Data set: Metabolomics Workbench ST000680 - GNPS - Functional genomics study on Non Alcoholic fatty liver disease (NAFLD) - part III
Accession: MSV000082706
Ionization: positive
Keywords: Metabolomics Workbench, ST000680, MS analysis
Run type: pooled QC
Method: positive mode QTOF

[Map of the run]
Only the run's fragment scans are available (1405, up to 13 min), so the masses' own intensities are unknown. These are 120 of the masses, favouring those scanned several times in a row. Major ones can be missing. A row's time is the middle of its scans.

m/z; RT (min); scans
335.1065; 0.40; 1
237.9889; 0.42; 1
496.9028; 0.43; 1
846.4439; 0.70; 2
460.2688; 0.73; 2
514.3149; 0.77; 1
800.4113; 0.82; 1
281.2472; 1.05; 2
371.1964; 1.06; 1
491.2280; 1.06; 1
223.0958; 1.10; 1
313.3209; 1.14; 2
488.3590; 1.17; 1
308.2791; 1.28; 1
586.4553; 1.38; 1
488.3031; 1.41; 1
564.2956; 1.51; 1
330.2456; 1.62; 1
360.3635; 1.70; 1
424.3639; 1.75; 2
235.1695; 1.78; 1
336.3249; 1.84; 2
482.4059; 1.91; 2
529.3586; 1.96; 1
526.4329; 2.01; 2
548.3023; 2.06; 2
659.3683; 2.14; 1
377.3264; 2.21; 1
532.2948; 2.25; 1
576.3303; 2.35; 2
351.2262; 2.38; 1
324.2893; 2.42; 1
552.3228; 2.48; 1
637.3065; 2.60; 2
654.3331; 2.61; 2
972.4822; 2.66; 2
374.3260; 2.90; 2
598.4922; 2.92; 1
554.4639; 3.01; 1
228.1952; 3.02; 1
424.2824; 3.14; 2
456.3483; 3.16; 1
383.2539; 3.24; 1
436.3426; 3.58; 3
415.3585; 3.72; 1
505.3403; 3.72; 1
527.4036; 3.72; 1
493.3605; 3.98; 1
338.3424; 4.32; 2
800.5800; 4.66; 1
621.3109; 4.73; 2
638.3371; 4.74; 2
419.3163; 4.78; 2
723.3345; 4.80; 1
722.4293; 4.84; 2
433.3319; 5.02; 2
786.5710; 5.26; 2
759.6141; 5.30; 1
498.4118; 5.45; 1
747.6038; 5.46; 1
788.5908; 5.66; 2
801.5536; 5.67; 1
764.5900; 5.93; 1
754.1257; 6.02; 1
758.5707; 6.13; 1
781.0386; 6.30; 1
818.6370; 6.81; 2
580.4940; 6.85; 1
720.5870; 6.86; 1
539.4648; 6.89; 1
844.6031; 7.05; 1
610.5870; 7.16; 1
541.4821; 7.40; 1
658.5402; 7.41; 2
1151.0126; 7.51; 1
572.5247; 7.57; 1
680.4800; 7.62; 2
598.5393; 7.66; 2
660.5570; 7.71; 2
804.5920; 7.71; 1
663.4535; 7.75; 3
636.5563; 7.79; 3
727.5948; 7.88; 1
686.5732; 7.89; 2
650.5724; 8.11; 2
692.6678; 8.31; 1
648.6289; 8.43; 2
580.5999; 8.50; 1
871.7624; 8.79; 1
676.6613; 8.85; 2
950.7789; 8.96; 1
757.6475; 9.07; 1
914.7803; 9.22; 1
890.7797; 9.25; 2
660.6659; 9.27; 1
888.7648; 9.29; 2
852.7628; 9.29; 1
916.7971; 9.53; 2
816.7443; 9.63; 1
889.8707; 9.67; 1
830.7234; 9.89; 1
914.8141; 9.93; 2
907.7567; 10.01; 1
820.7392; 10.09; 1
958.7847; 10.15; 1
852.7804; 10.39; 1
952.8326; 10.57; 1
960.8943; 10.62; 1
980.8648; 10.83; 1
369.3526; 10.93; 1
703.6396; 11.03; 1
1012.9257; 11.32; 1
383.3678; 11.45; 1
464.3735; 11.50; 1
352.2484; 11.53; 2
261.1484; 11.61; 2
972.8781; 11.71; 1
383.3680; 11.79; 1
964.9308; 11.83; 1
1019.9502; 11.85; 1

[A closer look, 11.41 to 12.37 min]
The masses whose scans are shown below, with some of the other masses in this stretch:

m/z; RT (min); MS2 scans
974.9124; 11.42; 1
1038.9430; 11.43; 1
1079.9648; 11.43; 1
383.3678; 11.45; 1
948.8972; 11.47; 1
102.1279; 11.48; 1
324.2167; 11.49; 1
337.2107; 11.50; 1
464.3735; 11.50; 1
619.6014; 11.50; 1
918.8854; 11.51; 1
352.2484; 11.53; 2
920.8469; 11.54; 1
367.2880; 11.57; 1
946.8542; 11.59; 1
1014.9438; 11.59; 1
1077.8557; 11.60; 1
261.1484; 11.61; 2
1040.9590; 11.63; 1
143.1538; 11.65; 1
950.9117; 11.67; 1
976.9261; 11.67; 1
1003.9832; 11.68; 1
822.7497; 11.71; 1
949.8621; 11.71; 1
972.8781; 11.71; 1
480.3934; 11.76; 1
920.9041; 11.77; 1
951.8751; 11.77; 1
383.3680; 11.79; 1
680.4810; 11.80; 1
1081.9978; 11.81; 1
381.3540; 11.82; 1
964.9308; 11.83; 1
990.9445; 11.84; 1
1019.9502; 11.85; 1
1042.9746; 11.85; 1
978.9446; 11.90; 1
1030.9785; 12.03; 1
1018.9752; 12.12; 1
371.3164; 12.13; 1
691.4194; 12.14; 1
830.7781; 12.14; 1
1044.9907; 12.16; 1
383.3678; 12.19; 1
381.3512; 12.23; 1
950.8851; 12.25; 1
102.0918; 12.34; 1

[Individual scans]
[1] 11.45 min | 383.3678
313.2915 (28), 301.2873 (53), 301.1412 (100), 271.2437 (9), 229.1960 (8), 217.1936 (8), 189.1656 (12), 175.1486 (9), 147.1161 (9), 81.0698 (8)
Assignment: Small ions: 147.1161 C11H15+, 81.0698 C6H9+.

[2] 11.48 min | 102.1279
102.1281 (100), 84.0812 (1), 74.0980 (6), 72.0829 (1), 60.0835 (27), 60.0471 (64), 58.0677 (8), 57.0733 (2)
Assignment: Best ion formula, uncertain: C6H16N+. Possibly formed in the source.

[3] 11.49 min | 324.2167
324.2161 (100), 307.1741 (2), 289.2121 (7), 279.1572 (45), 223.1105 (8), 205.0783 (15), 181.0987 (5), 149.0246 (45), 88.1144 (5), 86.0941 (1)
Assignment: Best ion formula, uncertain: C18H30NO4+. A better scan would help confirm this.

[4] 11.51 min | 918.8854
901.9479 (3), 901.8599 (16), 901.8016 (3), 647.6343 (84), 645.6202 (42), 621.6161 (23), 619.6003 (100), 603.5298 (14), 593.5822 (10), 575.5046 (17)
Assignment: Best ion formula, uncertain: C59H116NO5+.
Fragment ions:
  901.8599 = C59H113O5+
  647.6343 = C43H83O3+
  645.6202 = C43H81O3+
  621.6161 = C41H81O3+
  619.6003 = C41H79O3+

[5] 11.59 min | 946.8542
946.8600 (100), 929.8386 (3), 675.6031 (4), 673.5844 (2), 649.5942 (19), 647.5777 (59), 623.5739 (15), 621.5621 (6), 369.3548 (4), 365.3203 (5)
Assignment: Best ion formula, uncertain: C63H112NO4+.
Structure candidates for C63H108O4 [M+NH4]+, most likely first:
  CCCCCC=CCC=CCCCCCCCC(=O)OC(CC=CCCCCCCCC(=O)OC1CCC2(C)C(=CCC3C2CCC2(C)C(C(C)CCCC(C)C)CCC32)C1)CCCCCC (in silico), p=15%
  other, p=85%
Fragment ions:
  946.8600 = precursor
  649.5942 = C45H77O2+
  647.5777 = C45H75O2+
  623.5739 = C43H75O2+
  621.5621 = C43H73O2+
  365.3203 = C27H41+

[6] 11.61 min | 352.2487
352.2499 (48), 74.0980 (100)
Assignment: Ion formula C20H34NO4+; adduct and structure open. A better scan would help confirm this.

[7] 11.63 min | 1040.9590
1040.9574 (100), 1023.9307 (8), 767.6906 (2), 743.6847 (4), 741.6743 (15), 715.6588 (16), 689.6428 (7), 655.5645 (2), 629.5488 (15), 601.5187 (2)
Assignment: Ion C67H126NO6+, likely [M+NH4]+ of C67H122O6; structure open.
Fragment ions:
  1040.9574 = precursor
  1023.9307 = C67H123O6+
  767.6906 = C51H91O4+
  741.6743 = C49H89O4+
  715.6588 = C47H87O4+
  689.6428 = C45H85O4+
  655.5645 = C43H75O4+
  629.5488 = C41H73O4+
  601.5187 = C39H69O4+

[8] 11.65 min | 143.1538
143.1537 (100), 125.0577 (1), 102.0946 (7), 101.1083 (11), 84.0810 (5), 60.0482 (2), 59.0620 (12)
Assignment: Best ion formula, uncertain: C8H19N2+. The call may need more than this one scan.

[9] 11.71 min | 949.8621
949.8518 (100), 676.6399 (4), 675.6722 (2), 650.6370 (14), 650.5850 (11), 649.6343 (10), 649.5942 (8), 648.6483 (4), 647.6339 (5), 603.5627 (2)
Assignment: Best ion formula, uncertain: C61H114NaO5+. This ion alone may not settle the call.

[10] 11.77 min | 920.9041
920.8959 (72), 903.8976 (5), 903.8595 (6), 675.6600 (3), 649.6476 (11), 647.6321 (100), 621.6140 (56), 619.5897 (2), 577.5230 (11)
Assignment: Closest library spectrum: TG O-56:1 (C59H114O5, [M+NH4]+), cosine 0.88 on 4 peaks; too weak to name it.

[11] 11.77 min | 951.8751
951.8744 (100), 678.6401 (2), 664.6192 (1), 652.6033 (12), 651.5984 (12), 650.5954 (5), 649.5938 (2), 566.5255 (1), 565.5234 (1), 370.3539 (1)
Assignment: Ion formula C61H116NaO5+; adduct and structure open. This ion alone may not settle the call.
Fragment ions:
  951.8744 = precursor
  650.5954 = C43H79NaO2+•

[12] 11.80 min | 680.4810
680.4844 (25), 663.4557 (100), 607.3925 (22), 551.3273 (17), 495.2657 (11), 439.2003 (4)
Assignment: [M+NH4]+ of C42H63O4P; probably Tris(2,4-di-tert-butylphenyl)phosphate, CC(C)(C)c1ccc(OP(=O)(Oc2ccc(C(C)(C)C)cc2C(C)(C)C)Oc2ccc(C(C)(C)C)cc2C(C)(C)C)c(C(C)(C)C)c1 or a near isomer. Class: Organic phosphoric acids and derivatives.
Structure candidates for C42H63O4P [M+NH4]+, most likely first:
  Tris(2,4-di-tert-butylphenyl)phosphate, CC(C)(C)c1ccc(OP(=O)(Oc2ccc(C(C)(C)C)cc2C(C)(C)C)Oc2ccc(C(C)(C)C)cc2C(C)(C)C)c(C(C)(C)C)c1, p=36%
  other, p=64%
Fragment ions:
  680.4844 = precursor
  663.4557 = C42H64O4P+
  607.3925 = C38H56O4P+
  551.3273 = C34H48O4P+
  495.2657 = C30H40O4P+

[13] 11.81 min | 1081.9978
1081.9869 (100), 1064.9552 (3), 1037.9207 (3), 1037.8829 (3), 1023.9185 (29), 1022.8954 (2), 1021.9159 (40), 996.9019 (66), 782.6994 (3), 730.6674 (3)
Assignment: Best ion formula, uncertain: C70H130NO6+. What was isolated is the M+1 isotope of that ion.

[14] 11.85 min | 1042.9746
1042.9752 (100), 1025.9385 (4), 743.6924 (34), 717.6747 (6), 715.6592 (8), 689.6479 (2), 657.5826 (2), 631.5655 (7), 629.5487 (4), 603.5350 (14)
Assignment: Best ion formula, uncertain: C67H128NO6+.
Fragment ions:
  1042.9752 = precursor
  743.6924 = C49H91O4+
  717.6747 = C47H89O4+
  715.6592 = C47H87O4+
  689.6479 = C45H85O4+
  657.5826 = C43H77O4+
  631.5655 = C41H75O4+
  629.5487 = C41H73O4+
  603.5350 = C39H71O4+

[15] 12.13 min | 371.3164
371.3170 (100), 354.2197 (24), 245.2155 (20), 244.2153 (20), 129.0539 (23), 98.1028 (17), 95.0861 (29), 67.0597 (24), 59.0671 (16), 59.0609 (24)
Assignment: Best ion formula, uncertain: C22H43O4+.

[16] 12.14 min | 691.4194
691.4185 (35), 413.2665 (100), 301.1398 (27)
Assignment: Best ion formula, uncertain: C40H60NaO8+.
Fragment ions:
  691.4185 = precursor
  301.1398 = C16H22NaO4+

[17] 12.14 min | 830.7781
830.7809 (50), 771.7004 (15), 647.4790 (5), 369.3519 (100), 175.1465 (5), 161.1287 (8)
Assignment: Tentatively the lipid CE 30:4 (C57H96O2, [M+NH4]+).
Fragment ions:
  830.7809 = precursor
  771.7004 = C54H91O2+
  369.3519 = C27H45+

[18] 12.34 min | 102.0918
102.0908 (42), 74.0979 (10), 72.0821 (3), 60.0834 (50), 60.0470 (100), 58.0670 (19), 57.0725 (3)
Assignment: Best ion formula, uncertain: C5H12NO+.

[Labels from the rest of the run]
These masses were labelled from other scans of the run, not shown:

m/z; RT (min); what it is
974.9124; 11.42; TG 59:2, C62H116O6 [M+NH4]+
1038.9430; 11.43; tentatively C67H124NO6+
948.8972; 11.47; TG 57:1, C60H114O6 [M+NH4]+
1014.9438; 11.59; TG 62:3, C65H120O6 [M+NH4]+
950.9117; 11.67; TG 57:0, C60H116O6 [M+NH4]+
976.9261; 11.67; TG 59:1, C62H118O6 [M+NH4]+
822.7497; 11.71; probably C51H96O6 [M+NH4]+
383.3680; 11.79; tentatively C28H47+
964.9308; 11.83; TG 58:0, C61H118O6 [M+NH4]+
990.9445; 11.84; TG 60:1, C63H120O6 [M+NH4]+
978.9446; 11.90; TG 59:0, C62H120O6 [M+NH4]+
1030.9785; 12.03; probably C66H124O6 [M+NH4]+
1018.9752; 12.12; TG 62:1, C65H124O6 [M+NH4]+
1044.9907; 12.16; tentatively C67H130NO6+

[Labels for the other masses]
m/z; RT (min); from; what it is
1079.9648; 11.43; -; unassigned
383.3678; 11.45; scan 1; unassigned
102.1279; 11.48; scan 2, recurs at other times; tentatively C6H16N+ (perhaps background, or a peak's tail)
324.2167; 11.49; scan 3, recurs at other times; tentatively C18H30NO4+ (perhaps background, or a peak's tail)
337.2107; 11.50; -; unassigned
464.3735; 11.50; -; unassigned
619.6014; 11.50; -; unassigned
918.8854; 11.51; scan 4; tentatively C59H116NO5+
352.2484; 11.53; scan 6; probably C20H34NO4+
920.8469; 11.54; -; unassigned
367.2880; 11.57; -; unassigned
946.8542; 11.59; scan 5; tentatively C63H112NO4+
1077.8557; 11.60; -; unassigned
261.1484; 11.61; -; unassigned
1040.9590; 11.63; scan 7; probably C67H122O6 [M+NH4]+
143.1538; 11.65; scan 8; tentatively C8H19N2+
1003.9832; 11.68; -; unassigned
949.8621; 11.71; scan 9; tentatively C61H114NaO5+
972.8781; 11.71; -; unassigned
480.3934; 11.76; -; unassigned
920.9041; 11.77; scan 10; unassigned
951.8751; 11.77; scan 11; probably C61H116NaO5+
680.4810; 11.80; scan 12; likely Tris(2,4-di-tert-butylphenyl)phosphate or an isomer, C42H63O4P [M+NH4]+, usually a lab contaminant
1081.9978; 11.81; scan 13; perhaps an isotope peak of C70H130NO6+
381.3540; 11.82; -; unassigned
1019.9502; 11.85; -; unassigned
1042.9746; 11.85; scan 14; tentatively C67H128NO6+
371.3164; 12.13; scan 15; tentatively C22H43O4+
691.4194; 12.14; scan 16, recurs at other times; tentatively C40H60NaO8+ (perhaps background, or a peak's tail)
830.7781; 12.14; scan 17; tentatively CE 30:4, C57H96O2 [M+NH4]+
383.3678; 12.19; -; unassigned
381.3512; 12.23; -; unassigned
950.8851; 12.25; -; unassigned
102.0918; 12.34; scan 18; tentatively C5H12NO+